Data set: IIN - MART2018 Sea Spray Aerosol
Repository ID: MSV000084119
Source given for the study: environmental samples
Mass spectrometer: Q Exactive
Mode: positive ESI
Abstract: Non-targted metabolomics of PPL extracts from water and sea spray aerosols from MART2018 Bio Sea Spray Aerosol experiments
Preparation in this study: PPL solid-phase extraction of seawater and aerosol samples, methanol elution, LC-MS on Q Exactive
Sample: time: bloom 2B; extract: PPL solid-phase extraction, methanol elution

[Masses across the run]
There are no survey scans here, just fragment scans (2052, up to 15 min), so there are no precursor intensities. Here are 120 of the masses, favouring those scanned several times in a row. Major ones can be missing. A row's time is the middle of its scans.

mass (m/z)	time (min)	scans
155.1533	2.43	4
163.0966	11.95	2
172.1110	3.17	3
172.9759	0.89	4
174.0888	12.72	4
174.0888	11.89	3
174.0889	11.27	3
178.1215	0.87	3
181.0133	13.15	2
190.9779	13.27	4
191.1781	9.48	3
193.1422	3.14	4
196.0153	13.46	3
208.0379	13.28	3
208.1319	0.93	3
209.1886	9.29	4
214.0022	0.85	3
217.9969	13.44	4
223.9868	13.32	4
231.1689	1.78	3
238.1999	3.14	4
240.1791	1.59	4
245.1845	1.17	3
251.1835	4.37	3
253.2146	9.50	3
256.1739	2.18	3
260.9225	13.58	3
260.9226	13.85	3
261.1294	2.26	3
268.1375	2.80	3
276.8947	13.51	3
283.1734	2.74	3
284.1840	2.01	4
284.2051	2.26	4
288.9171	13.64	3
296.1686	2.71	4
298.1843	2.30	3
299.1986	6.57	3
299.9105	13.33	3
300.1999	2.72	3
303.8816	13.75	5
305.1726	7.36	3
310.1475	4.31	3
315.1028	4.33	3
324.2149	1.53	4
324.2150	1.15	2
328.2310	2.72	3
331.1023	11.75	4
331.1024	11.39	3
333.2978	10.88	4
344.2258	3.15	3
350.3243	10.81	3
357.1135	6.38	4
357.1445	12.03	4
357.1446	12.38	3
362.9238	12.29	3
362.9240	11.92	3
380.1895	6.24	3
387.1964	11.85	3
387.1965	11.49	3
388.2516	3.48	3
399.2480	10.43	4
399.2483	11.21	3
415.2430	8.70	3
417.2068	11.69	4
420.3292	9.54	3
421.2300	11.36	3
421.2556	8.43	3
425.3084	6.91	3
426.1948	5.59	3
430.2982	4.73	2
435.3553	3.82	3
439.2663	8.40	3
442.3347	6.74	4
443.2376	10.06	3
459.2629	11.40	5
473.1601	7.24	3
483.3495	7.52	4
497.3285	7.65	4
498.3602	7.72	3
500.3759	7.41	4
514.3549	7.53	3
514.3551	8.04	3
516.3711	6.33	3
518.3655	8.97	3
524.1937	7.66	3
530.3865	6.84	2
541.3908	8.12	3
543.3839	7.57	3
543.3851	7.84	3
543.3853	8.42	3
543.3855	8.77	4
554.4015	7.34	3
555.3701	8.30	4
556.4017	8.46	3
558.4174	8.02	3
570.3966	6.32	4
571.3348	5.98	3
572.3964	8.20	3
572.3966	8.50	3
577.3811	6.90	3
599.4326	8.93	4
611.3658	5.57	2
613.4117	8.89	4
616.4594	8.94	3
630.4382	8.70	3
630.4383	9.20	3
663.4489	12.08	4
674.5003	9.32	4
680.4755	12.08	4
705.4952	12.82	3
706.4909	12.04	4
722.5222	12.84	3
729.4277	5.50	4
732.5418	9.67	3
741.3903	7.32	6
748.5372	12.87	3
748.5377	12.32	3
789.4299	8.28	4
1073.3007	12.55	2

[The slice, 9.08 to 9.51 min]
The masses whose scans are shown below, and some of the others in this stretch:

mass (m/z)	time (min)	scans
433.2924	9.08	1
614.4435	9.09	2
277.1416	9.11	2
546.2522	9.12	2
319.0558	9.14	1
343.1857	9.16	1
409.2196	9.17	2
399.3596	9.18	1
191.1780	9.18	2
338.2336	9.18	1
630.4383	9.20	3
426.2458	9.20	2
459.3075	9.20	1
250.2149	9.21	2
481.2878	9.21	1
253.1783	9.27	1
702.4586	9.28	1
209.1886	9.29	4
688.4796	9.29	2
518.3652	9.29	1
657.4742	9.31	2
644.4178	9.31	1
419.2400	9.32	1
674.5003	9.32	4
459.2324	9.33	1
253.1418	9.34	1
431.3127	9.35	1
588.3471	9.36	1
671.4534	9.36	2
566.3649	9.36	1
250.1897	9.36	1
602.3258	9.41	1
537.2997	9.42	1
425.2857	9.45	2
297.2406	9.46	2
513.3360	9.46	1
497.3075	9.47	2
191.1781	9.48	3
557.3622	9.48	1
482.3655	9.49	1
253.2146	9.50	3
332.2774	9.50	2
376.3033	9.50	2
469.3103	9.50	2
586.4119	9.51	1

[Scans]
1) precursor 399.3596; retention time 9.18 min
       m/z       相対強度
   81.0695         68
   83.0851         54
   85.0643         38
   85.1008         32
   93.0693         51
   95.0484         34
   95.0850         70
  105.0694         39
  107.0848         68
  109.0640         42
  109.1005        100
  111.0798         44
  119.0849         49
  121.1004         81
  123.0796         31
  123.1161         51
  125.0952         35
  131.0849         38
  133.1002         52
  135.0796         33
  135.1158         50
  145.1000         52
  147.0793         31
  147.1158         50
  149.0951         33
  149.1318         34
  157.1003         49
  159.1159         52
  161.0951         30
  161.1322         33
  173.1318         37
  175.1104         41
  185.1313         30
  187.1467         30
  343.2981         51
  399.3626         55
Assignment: Likely formula C28H46O ([M+H]+, ion C28H47O+). Estimated probability 0.85.
Annotated peaks: m/z 399.3626 precursor; m/z 343.2981 C24H39O+ loss of C4H8; m/z 187.1467 C14H19+; m/z 185.1313 C14H17+; m/z 175.1104 C12H15O+; m/z 173.1318 C13H17+; m/z 161.1322 C12H17+; m/z 161.0951 C11H13O+; m/z 159.1159 C12H15+; m/z 157.1003 C12H13+; m/z 149.1318 C11H17+; m/z 149.0951 C10H13O+; m/z 147.1158 C11H15+; m/z 147.0793 C10H11O+; m/z 145.1000 C11H13+; m/z 135.1158 C10H15+; m/z 135.0796 C9H11O+; m/z 133.1002 C10H13+; m/z 131.0849 C10H11+; m/z 125.0952 C8H13O+; m/z 123.1161 C9H15+; m/z 123.0796 C8H11O+; m/z 121.1004 C9H13+; m/z 119.0849 C9H11+; m/z 111.0798 C7H11O+; m/z 109.1005 C8H13+; m/z 109.0640 C7H9O+; m/z 107.0848 C8H11+; m/z 105.0694 C8H9+; m/z 95.0850 C7H11+; m/z 95.0484 C6H7O+; m/z 93.0693 C7H9+; m/z 85.1008 C6H13+; m/z 85.0643 C5H9O+; m/z 83.0851 C6H11+; m/z 81.0695 C6H9+
Possible structures for C28H46O [M+H]+ (probability): 0.38 Brassicasterol, CC(C)C(C)C=CC(C)C1CCC2C3CC=C4CC(O)CCC4(C)C3CCC12C; 0.13 CCC(C=CC(C)C1CCC2C1CCC1C2CC=C2CC(O)CCC21C)C(C)C; 0.06 CCC(C)CC=CC(C)C1CCC2C3CC=C4CC(O)CCC4(C)C3CCC12C; 0.43 not listed

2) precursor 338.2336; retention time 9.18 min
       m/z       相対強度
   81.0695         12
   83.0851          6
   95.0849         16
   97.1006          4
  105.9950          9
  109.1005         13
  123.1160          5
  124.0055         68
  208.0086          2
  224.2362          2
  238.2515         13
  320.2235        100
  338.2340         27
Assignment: Likely formula C16H35NO4S ([M+H]+, ion C16H36NO4S+). Estimated probability 0.99. Class: Organic sulfonic acids and derivatives.
Annotated peaks: m/z 338.2340 precursor; m/z 320.2235 C16H34NO3S+ loss of H2O; m/z 238.2515 C16H32N+; m/z 124.0055 C2H6NO3S+; m/z 123.1160 C9H15+; m/z 109.1005 C8H13+; m/z 105.9950 C2H4NO2S+; m/z 97.1006 C7H13+; m/z 95.0849 C7H11+; m/z 83.0851 C6H11+; m/z 81.0695 C6H9+
Possible structures for C16H35NO4S [M+H]+ (probability): 0.14 CCCCCCCCCCCCCC(O)C(N)CS(=O)(=O)O (in silico); 0.04 CCCCCCCCCCCCC(O)CC(N)CS(=O)(=O)O (in silico); 0.82 not listed

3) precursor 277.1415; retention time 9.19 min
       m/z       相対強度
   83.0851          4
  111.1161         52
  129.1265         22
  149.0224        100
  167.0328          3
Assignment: Composition C16H21O4+; not identified further. Estimated probability 0.99.
Annotated peaks: m/z 149.0224 C8H5O3+ loss of C8H16O; m/z 129.1265 C8H17O+ loss of C8H4O3; m/z 111.1161 C8H15+ loss of C8H6O4; m/z 83.0851 C6H11+ loss of C10H10O4
Possible structures for C16H22O5 [M+H-H2O]+ (probability): 0.18 Mono(2-ethyl-5-hydroxyhexyl)phthalate, CCC(CCC(C)O)COC(=O)c1ccccc1C(=O)O; 0.82 not listed

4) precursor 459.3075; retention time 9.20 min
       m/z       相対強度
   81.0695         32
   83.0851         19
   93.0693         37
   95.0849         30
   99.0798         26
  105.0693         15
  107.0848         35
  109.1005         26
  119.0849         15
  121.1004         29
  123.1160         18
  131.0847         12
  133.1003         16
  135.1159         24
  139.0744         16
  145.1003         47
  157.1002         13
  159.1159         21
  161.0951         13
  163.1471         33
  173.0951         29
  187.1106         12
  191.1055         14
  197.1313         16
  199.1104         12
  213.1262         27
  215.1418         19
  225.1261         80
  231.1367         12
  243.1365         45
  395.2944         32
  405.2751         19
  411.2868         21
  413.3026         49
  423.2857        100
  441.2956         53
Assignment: Composition C28H43O5+; not identified further. Estimated probability 1.00.
Annotated peaks: m/z 441.2956 C28H41O4+ loss of H2O; m/z 423.2857 C28H39O3+ loss of 2 H2O; m/z 413.3026 C27H41O3+ loss of CH2O2; m/z 411.2868 C27H39O3+ loss of CH4O2; m/z 405.2751 C28H37O2+ loss of 3 H2O; m/z 243.1365 C16H19O2+; m/z 231.1367 C15H19O2+; m/z 225.1261 C16H17O+; m/z 215.1418 C15H19O+; m/z 213.1262 C15H17O+; m/z 199.1104 C14H15O+; m/z 197.1313 C15H17+; m/z 191.1055 C12H15O2+; m/z 187.1106 C13H15O+; m/z 173.0951 C12H13O+; m/z 163.1471 C12H19+; m/z 161.0951 C11H13O+; m/z 159.1159 C12H15+; m/z 157.1002 C12H13+; m/z 145.1003 C11H13+; m/z 139.0744 C8H11O2+; m/z 135.1159 C10H15+; m/z 133.1003 C10H13+; m/z 131.0847 C10H11+; m/z 123.1160 C9H15+; m/z 121.1004 C9H13+; m/z 119.0849 C9H11+; m/z 109.1005 C8H13+; m/z 107.0848 C8H11+; m/z 105.0693 C8H9+; m/z 99.0798 C6H11O+; m/z 95.0849 C7H11+; m/z 93.0693 C7H9+; m/z 83.0851 C6H11+; m/z 81.0695 C6H9+

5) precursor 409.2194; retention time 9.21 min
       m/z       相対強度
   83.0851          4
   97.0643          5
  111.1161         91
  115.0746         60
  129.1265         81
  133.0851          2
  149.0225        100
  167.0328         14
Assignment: Likely formula C22H32O7 ([M+H]+, ion C22H33O7+). Estimated probability 0.97.
Annotated peaks: m/z 167.0328 C8H7O4+; m/z 149.0225 C8H5O3+; m/z 129.1265 C8H17O+; m/z 115.0746 C6H11O2+; m/z 111.1161 C8H15+; m/z 97.0643 C6H9O+

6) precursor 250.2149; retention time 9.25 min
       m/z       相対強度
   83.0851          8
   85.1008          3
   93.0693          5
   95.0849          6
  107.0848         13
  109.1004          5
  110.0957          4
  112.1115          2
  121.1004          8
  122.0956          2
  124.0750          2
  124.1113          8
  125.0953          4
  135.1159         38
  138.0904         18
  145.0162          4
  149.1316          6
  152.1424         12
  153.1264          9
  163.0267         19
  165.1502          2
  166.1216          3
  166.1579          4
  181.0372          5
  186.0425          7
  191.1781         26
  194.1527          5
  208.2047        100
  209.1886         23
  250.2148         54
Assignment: Composition C16H28NO+; not identified further. Estimated probability 0.99.
Annotated peaks: m/z 250.2148 precursor; m/z 209.1886 C14H25O+ loss of C2H3N; m/z 208.2047 C14H26N+ loss of C2H2O; m/z 194.1527 C12H20NO+ loss of C4H8; m/z 191.1781 C14H23+ loss of C2H5NO; m/z 153.1264 C10H17O+ loss of C6H11N; m/z 152.1424 C10H18N+ loss of C6H10O; m/z 149.1316 C11H17+ loss of C5H11NO; m/z 138.0904 C8H12NO+ loss of C8H16; m/z 135.1159 C10H15+ loss of C6H13NO; m/z 125.0953 C8H13O+ loss of C8H15N; m/z 124.1113 C8H14N+ loss of C8H14O; m/z 121.1004 C9H13+ loss of C7H15NO; m/z 109.1004 C8H13+ loss of C8H15NO; m/z 107.0848 C8H11+ loss of C8H17NO; m/z 95.0849 C7H11+ loss of C9H17NO; m/z 93.0693 C7H9+ loss of C9H19NO; m/z 83.0851 C6H11+ loss of C10H17NO

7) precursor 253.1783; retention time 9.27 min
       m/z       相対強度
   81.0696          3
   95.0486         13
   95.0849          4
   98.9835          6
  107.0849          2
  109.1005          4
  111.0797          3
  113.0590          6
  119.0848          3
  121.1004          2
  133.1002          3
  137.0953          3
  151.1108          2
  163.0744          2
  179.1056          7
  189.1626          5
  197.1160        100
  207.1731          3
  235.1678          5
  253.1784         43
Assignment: Composition C15H25O3+; not identified further. Estimated probability 1.00.
Annotated peaks: m/z 253.1784 precursor; m/z 235.1678 C15H23O2+ loss of H2O; m/z 197.1160 C11H17O3+ loss of C4H8; m/z 189.1626 C14H21+ loss of CH2O2 + H2O; m/z 179.1056 C11H15O2+ loss of C4H10O; m/z 113.0590 C6H9O2+ loss of C9H16O; m/z 95.0486 C6H7O+ loss of C9H18O2

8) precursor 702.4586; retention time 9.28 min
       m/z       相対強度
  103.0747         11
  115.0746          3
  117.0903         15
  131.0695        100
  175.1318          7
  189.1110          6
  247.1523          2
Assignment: Likely formula C33H64O14 ([M+NH4]+, ion C33H68NO14+). Estimated probability 0.90. Class: Carboxylic acids and derivatives.
Annotated peaks: m/z 189.1110 C9H17O4+; m/z 175.1318 C9H19O3+; m/z 131.0695 C6H11O3+; m/z 117.0903 C6H13O2+; m/z 103.0747 C5H11O2+

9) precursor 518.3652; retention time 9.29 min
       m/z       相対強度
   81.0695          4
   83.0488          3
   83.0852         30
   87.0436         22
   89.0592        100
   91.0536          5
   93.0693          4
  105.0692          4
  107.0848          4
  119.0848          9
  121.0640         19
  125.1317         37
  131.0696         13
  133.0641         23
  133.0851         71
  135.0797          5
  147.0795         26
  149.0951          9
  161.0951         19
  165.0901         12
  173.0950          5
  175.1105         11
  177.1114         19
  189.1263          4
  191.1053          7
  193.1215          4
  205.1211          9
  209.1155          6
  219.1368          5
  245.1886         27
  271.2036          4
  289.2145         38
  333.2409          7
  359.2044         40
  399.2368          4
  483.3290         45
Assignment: Likely formula C27H48O8 ([M+NH4]+, ion C27H52NO8+). Estimated probability 0.98.
Annotated peaks: m/z 483.3290 C27H47O7+ loss of H2O + NH3; m/z 359.2044 C18H31O7+ loss of C9H21NO; m/z 245.1886 C17H25O+; m/z 219.1368 C14H19O2+; m/z 209.1155 C12H17O3+; m/z 205.1211 C13H17O2+; m/z 193.1215 C12H17O2+; m/z 191.1053 C12H15O2+; m/z 189.1263 C13H17O+; m/z 175.1105 C12H15O+; m/z 173.0950 C12H13O+; m/z 165.0901 C10H13O2+; m/z 161.0951 C11H13O+; m/z 149.0951 C10H13O+; m/z 147.0795 C10H11O+; m/z 135.0797 C9H11O+; m/z 133.0641 C9H9O+; m/z 131.0696 C6H11O3+; m/z 125.1317 C9H17+; m/z 121.0640 C8H9O+; m/z 119.0848 C9H11+; m/z 105.0692 C8H9+; m/z 93.0693 C7H9+; m/z 91.0536 C7H7+; m/z 87.0436 C4H7O2+; m/z 83.0852 C6H11+

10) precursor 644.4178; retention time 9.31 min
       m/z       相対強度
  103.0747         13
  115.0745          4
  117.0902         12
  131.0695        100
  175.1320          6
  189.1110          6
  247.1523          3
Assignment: Likely formula C30H58O13 ([M+NH4]+, ion C30H62NO13+). Estimated probability 0.98.
Annotated peaks: m/z 189.1110 C9H17O4+; m/z 175.1320 C9H19O3+; m/z 131.0695 C6H11O3+; m/z 117.0902 C6H13O2+; m/z 103.0747 C5H11O2+

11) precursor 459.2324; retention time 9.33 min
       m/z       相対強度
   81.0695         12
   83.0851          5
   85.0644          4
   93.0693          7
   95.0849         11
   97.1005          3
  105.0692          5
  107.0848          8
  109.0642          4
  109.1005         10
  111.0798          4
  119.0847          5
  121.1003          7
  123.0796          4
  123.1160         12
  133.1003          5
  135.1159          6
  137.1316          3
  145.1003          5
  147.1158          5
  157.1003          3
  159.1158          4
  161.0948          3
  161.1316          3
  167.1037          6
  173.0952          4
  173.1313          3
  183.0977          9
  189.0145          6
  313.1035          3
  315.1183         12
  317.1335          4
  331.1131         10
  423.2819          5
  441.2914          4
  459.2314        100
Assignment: Likely formula C24H36O7 ([M+Na]+, ion C24H36NaO7+). Estimated probability 0.97.
Annotated peaks: m/z 459.2314 precursor; m/z 331.1131 C16H20NaO6+ loss of C8H16O; m/z 317.1335 C16H22NaO5+ loss of C8H14O2; m/z 315.1183 C16H20NaO5+ loss of C8H16O2; m/z 313.1035 C16H18NaO5+ loss of C8H18O2; m/z 189.0145 C8H6NaO4+; m/z 183.0977 C8H16NaO3+; m/z 173.1313 C13H17+; m/z 173.0952 C12H13O+; m/z 167.1037 C8H16NaO2+; m/z 161.1316 C12H17+; m/z 161.0948 C11H13O+; m/z 159.1158 C12H15+; m/z 157.1003 C12H13+; m/z 147.1158 C11H15+; m/z 145.1003 C11H13+; m/z 137.1316 C10H17+; m/z 135.1159 C10H15+; m/z 133.1003 C10H13+; m/z 123.1160 C9H15+; m/z 123.0796 C8H11O+; m/z 121.1003 C9H13+; m/z 119.0847 C9H11+; m/z 111.0798 C7H11O+; m/z 109.1005 C8H13+; m/z 109.0642 C7H9O+; m/z 107.0848 C8H11+; m/z 105.0692 C8H9+; m/z 97.1005 C7H13+; m/z 95.0849 C7H11+; m/z 93.0693 C7H9+; m/z 85.0644 C5H9O+; m/z 83.0851 C6H11+; m/z 81.0695 C6H9+

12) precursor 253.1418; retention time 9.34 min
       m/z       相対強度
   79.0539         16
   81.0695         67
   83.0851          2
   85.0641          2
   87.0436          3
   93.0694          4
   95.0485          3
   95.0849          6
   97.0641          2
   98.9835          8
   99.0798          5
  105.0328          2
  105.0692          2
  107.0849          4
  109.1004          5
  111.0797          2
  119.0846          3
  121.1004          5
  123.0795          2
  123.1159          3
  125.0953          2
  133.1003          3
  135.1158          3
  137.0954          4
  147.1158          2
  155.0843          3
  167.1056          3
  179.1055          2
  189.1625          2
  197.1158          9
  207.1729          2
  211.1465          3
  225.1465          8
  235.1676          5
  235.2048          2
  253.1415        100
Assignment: Composition C14H21O4+; not identified further. Estimated probability 0.99.
Annotated peaks: m/z 253.1415 precursor; m/z 225.1465 C13H21O3+ loss of CO; m/z 197.1158 C11H17O3+ loss of C3H4O; m/z 167.1056 C10H15O2+ loss of C4H6O2; m/z 137.0954 C9H13O+ loss of C5H8O3; m/z 133.1003 C10H13+ loss of C4H8O4; m/z 123.1159 C9H15+ loss of C5H6O4; m/z 121.1004 C9H13+ loss of C5H8O4; m/z 119.0846 C9H11+ loss of C5H10O4; m/z 109.1004 C8H13+ loss of C6H8O4; m/z 107.0849 C8H11+ loss of C6H10O4; m/z 99.0798 C6H11O+ loss of C8H10O3; m/z 95.0849 C7H11+ loss of C7H10O4; m/z 93.0694 C7H9+ loss of C7H12O4; m/z 87.0436 C4H7O2+ loss of C10H14O2; m/z 81.0695 C6H9+ loss of C8H12O4; m/z 79.0539 C6H7+ loss of C8H14O4

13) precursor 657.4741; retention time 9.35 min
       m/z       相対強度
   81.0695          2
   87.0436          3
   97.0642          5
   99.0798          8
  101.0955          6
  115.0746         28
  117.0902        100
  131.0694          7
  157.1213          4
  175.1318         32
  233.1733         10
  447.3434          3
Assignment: [M+H]+ of C33H68O12, probably PPG (11), CC(O)COC(C)COC(C)COC(C)COC(C)COC(C)COC(C)COC(C)COC(C)COC(C)COC(C)CO. Estimated probability 0.89. Class: Organooxygen compounds.
Annotated peaks: m/z 233.1733 C12H25O4+; m/z 175.1318 C9H19O3+; m/z 131.0694 C6H11O3+; m/z 117.0902 C6H13O2+; m/z 115.0746 C6H11O2+; m/z 101.0955 C6H13O+; m/z 99.0798 C6H11O+; m/z 97.0642 C6H9O+
Possible structures for C33H68O12 [M+H]+ (probability): 0.89 PPG (11), CC(O)COC(C)COC(C)COC(C)COC(C)COC(C)COC(C)COC(C)COC(C)COC(C)COC(C)CO; 0.11 not listed

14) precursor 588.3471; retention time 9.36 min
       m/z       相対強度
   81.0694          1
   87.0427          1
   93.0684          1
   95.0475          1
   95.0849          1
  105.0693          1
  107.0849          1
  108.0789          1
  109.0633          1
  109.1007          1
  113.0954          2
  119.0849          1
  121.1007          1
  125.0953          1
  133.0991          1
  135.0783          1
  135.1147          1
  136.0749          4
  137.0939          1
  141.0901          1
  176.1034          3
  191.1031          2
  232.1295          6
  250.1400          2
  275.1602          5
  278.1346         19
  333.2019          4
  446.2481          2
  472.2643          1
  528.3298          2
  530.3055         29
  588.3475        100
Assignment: Likely formula C31H51NO8 ([M+Na]+, ion C31H51NNaO8+). Estimated probability 0.84.
Annotated peaks: m/z 588.3475 precursor; m/z 530.3055 C28H45NNaO7+ loss of C3H6O; m/z 528.3298 C31H46NO6+; m/z 446.2481 C23H37NNaO6+ loss of C8H14O2; m/z 333.2019 C18H30NaO4+; m/z 278.1346 C13H21NNaO4+; m/z 275.1602 C15H24NaO3+; m/z 250.1400 C12H21NNaO3+; m/z 232.1295 C12H19NNaO2+; m/z 191.1031 C10H16NaO2+; m/z 176.1034 C9H15NNaO+; m/z 136.0749 C8H10NO+; m/z 113.0954 C7H13O+; m/z 107.0849 C8H11+; m/z 95.0849 C7H11+
Possible structures for C31H51NO8 [M+Na]+ (probability): 0.07 CCNC(=O)OC1C=CC(C)C(C(C)=CC=CC(C)CC2OC2C(C)C(O)CC)OC(=O)CC(O)CCC1(C)O; 0.06 CCC(O)C(C)C1OC1CC(C)C=CC=C(C)C1OC(=O)CC(O)CCC(C)(O)C(OC(=O)N(C)C)C=CC1C; 0.04 CCC(O)C(C)C1OC1CC(C)(O)C=CC=C(C)C1C(C)C=CC(OC(C)=O)C(C)(O)CCC(O)CC(=O)N1C; 0.83 not listed

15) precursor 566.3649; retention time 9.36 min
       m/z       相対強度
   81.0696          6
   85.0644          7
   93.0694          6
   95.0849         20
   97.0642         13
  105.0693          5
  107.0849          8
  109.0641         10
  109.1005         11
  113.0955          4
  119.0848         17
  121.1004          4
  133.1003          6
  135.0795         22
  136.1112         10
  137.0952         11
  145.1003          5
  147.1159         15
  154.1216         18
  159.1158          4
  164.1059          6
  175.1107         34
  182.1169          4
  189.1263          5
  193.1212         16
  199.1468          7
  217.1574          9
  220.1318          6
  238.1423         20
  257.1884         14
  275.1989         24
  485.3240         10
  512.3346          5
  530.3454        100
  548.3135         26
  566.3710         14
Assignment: Comes out with scan 14, and the two masses fit one molecule, C31H51NO8, as [M+Na]+ there and [M+H]+ here. The ion is then C31H52NO8+.
Annotated peaks: m/z 566.3710 precursor; m/z 530.3454 C31H48NO6+ loss of 2 H2O; m/z 512.3346 C31H46NO5+ loss of 3 H2O; m/z 485.3240 C30H45O5+; m/z 275.1989 C18H27O2+; m/z 257.1884 C18H25O+; m/z 238.1423 C13H20NO3+; m/z 220.1318 C13H18NO2+; m/z 217.1574 C15H21O+; m/z 199.1468 C15H19+; m/z 193.1212 C12H17O2+; m/z 189.1263 C13H17O+; m/z 182.1169 C10H16NO2+; m/z 175.1107 C12H15O+; m/z 164.1059 C10H14NO+; m/z 159.1158 C12H15+; m/z 154.1216 C9H16NO+; m/z 147.1159 C11H15+; m/z 145.1003 C11H13+; m/z 137.0952 C9H13O+; m/z 136.1112 C9H14N+; m/z 135.0795 C9H11O+; m/z 133.1003 C10H13+; m/z 121.1004 C9H13+; m/z 119.0848 C9H11+; m/z 113.0955 C7H13O+; m/z 109.1005 C8H13+; m/z 109.0641 C7H9O+; m/z 107.0849 C8H11+; m/z 105.0693 C8H9+; m/z 97.0642 C6H9O+; m/z 95.0849 C7H11+; m/z 93.0694 C7H9+; m/z 85.0644 C5H9O+; m/z 81.0696 C6H9+

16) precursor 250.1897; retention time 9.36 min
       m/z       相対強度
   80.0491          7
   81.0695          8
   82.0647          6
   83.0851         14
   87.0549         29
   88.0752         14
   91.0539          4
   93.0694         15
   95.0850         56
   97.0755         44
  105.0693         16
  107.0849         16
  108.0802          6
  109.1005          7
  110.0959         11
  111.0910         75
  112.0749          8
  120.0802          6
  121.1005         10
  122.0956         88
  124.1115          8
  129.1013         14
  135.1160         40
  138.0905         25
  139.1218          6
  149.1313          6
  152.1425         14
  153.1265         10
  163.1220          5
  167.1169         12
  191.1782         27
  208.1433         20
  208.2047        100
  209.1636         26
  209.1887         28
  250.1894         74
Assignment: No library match. Formula: undetermined. Precursor loses C3H6 to 208.1433. Low-mass fragments fit 167.1169 C9H15N2O+, 163.1220 C10H15N2+, 153.1265 C10H17O+, 152.1425 C10H18N+, 149.1313 C11H17+, 139.1218 C8H15N2+, 138.0905 C8H12NO+, 135.1160 C10H15+, 129.1013 C6H13N2O+, 124.1115 C8H14N+, 122.0956 C8H12N+, 121.1005 C9H13+, 120.0802 C8H10N+, 112.0749 C6H10NO+, 111.0910 C6H11N2+, 110.0959 C7H12N+, 109.1005 C8H13+, 108.0802 C7H10N+, 107.0849 C8H11+, 105.0693 C8H9+, 97.0755 C5H9N2+, 95.0850 C7H11+, 93.0694 C7H9+, 88.0752 C4H10NO+, 87.0549 C3H7N2O+, 83.0851 C6H11+, 82.0647 C5H8N+, 81.0695 C6H9+, 80.0491 C5H6N+.

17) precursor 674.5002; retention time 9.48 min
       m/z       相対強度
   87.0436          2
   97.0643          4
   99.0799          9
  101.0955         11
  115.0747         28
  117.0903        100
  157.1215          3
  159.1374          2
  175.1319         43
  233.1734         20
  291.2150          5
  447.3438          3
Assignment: Comes out with scan 13, and together they fit one molecule, C33H68O12, as [M+H]+ there and [M+NH4]+ here. [M+NH4]+ of C33H68O12, probably PPG (11), CC(O)COC(C)COC(C)COC(C)COC(C)COC(C)COC(C)COC(C)COC(C)COC(C)COC(C)CO. Estimated probability 0.71.
Annotated peaks: m/z 291.2150 C15H31O5+; m/z 233.1734 C12H25O4+; m/z 175.1319 C9H19O3+; m/z 117.0903 C6H13O2+; m/z 115.0747 C6H11O2+; m/z 101.0955 C6H13O+; m/z 99.0799 C6H11O+; m/z 97.0643 C6H9O+
Possible structures for C33H68O12 [M+NH4]+ (probability): 0.71 PPG (11), CC(O)COC(C)COC(C)COC(C)COC(C)COC(C)COC(C)COC(C)COC(C)COC(C)COC(C)CO; 0.29 not listed

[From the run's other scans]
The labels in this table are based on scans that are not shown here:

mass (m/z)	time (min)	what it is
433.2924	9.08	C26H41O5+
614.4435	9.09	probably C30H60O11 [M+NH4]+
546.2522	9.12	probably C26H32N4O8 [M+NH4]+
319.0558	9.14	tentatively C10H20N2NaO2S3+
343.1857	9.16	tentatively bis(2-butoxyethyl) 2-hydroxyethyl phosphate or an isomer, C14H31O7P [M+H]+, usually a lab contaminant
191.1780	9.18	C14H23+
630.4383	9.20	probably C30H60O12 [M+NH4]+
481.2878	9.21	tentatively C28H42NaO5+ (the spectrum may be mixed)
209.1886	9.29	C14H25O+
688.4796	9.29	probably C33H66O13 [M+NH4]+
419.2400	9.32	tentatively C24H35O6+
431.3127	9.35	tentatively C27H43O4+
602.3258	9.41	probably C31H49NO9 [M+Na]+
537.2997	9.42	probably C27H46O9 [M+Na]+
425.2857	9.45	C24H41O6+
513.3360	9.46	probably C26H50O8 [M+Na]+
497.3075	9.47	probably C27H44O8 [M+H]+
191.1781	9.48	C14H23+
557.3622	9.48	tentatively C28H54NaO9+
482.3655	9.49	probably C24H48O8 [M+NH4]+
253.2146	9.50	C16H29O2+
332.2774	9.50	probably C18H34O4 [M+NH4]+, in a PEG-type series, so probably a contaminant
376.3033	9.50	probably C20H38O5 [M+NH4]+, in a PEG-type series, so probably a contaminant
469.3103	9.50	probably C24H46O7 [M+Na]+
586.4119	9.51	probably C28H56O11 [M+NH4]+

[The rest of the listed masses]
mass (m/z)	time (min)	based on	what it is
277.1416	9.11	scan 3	C16H21O4+
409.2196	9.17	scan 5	probably C22H32O7 [M+H]+
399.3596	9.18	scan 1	probably C28H46O [M+H]+
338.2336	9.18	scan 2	probably C16H35NO4S [M+H]+
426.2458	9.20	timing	probably [M+NH4]+ of the molecule that gives 409.2196 (C22H32O7)
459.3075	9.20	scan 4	C28H43O5+
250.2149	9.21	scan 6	C16H28NO+
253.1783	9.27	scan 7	C15H25O3+
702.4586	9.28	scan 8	probably C33H64O14 [M+NH4]+
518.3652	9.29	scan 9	probably C27H48O8 [M+NH4]+
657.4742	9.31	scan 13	likely PPG (11), C33H68O12 [M+H]+, usually a lab contaminant
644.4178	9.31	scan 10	probably C30H58O13 [M+NH4]+
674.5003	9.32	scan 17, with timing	probably [M+NH4]+ of the molecule that gives 657.4742 (likely PPG (11)), usually a lab contaminant
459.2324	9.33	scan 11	probably C24H36O7 [M+Na]+
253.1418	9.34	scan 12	C14H21O4+
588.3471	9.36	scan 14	probably C31H51NO8 [M+Na]+
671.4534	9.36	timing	probably [M+H]+ of the molecule that gives 688.4796 (C33H66O13)
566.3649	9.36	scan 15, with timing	probably [M+H]+ of the molecule that gives 588.3471 (C31H51NO8)
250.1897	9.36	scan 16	not assigned
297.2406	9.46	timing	probably [M+H-H2O]+ of the molecule that gives 332.2774 (C18H34O4), in a PEG-type series, so probably a contaminant

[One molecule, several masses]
- At 9.17 min, 2 masses probably come from one molecule, C22H32O7: 409.2196 [M+H]+ and 426.2458 [M+NH4]+.
- At 9.29 min, 2 masses probably come from one molecule, C33H66O13: 688.4796 [M+NH4]+ and 671.4534 [M+H]+.
- At 9.31 min, 2 masses probably come from one molecule, likely PPG (11) (C33H68O12), usually a lab contaminant: 657.4742 [M+H]+ and 674.5003 [M+NH4]+.
- At 9.36 min, 2 masses probably come from one molecule, C31H51NO8: 588.3471 [M+Na]+ and 566.3649 [M+H]+.
- At 9.50 min, 2 masses probably come from one molecule, C18H34O4, in a PEG-type series, so probably a contaminant: 332.2774 [M+NH4]+ and 297.2406 [M+H-H2O]+.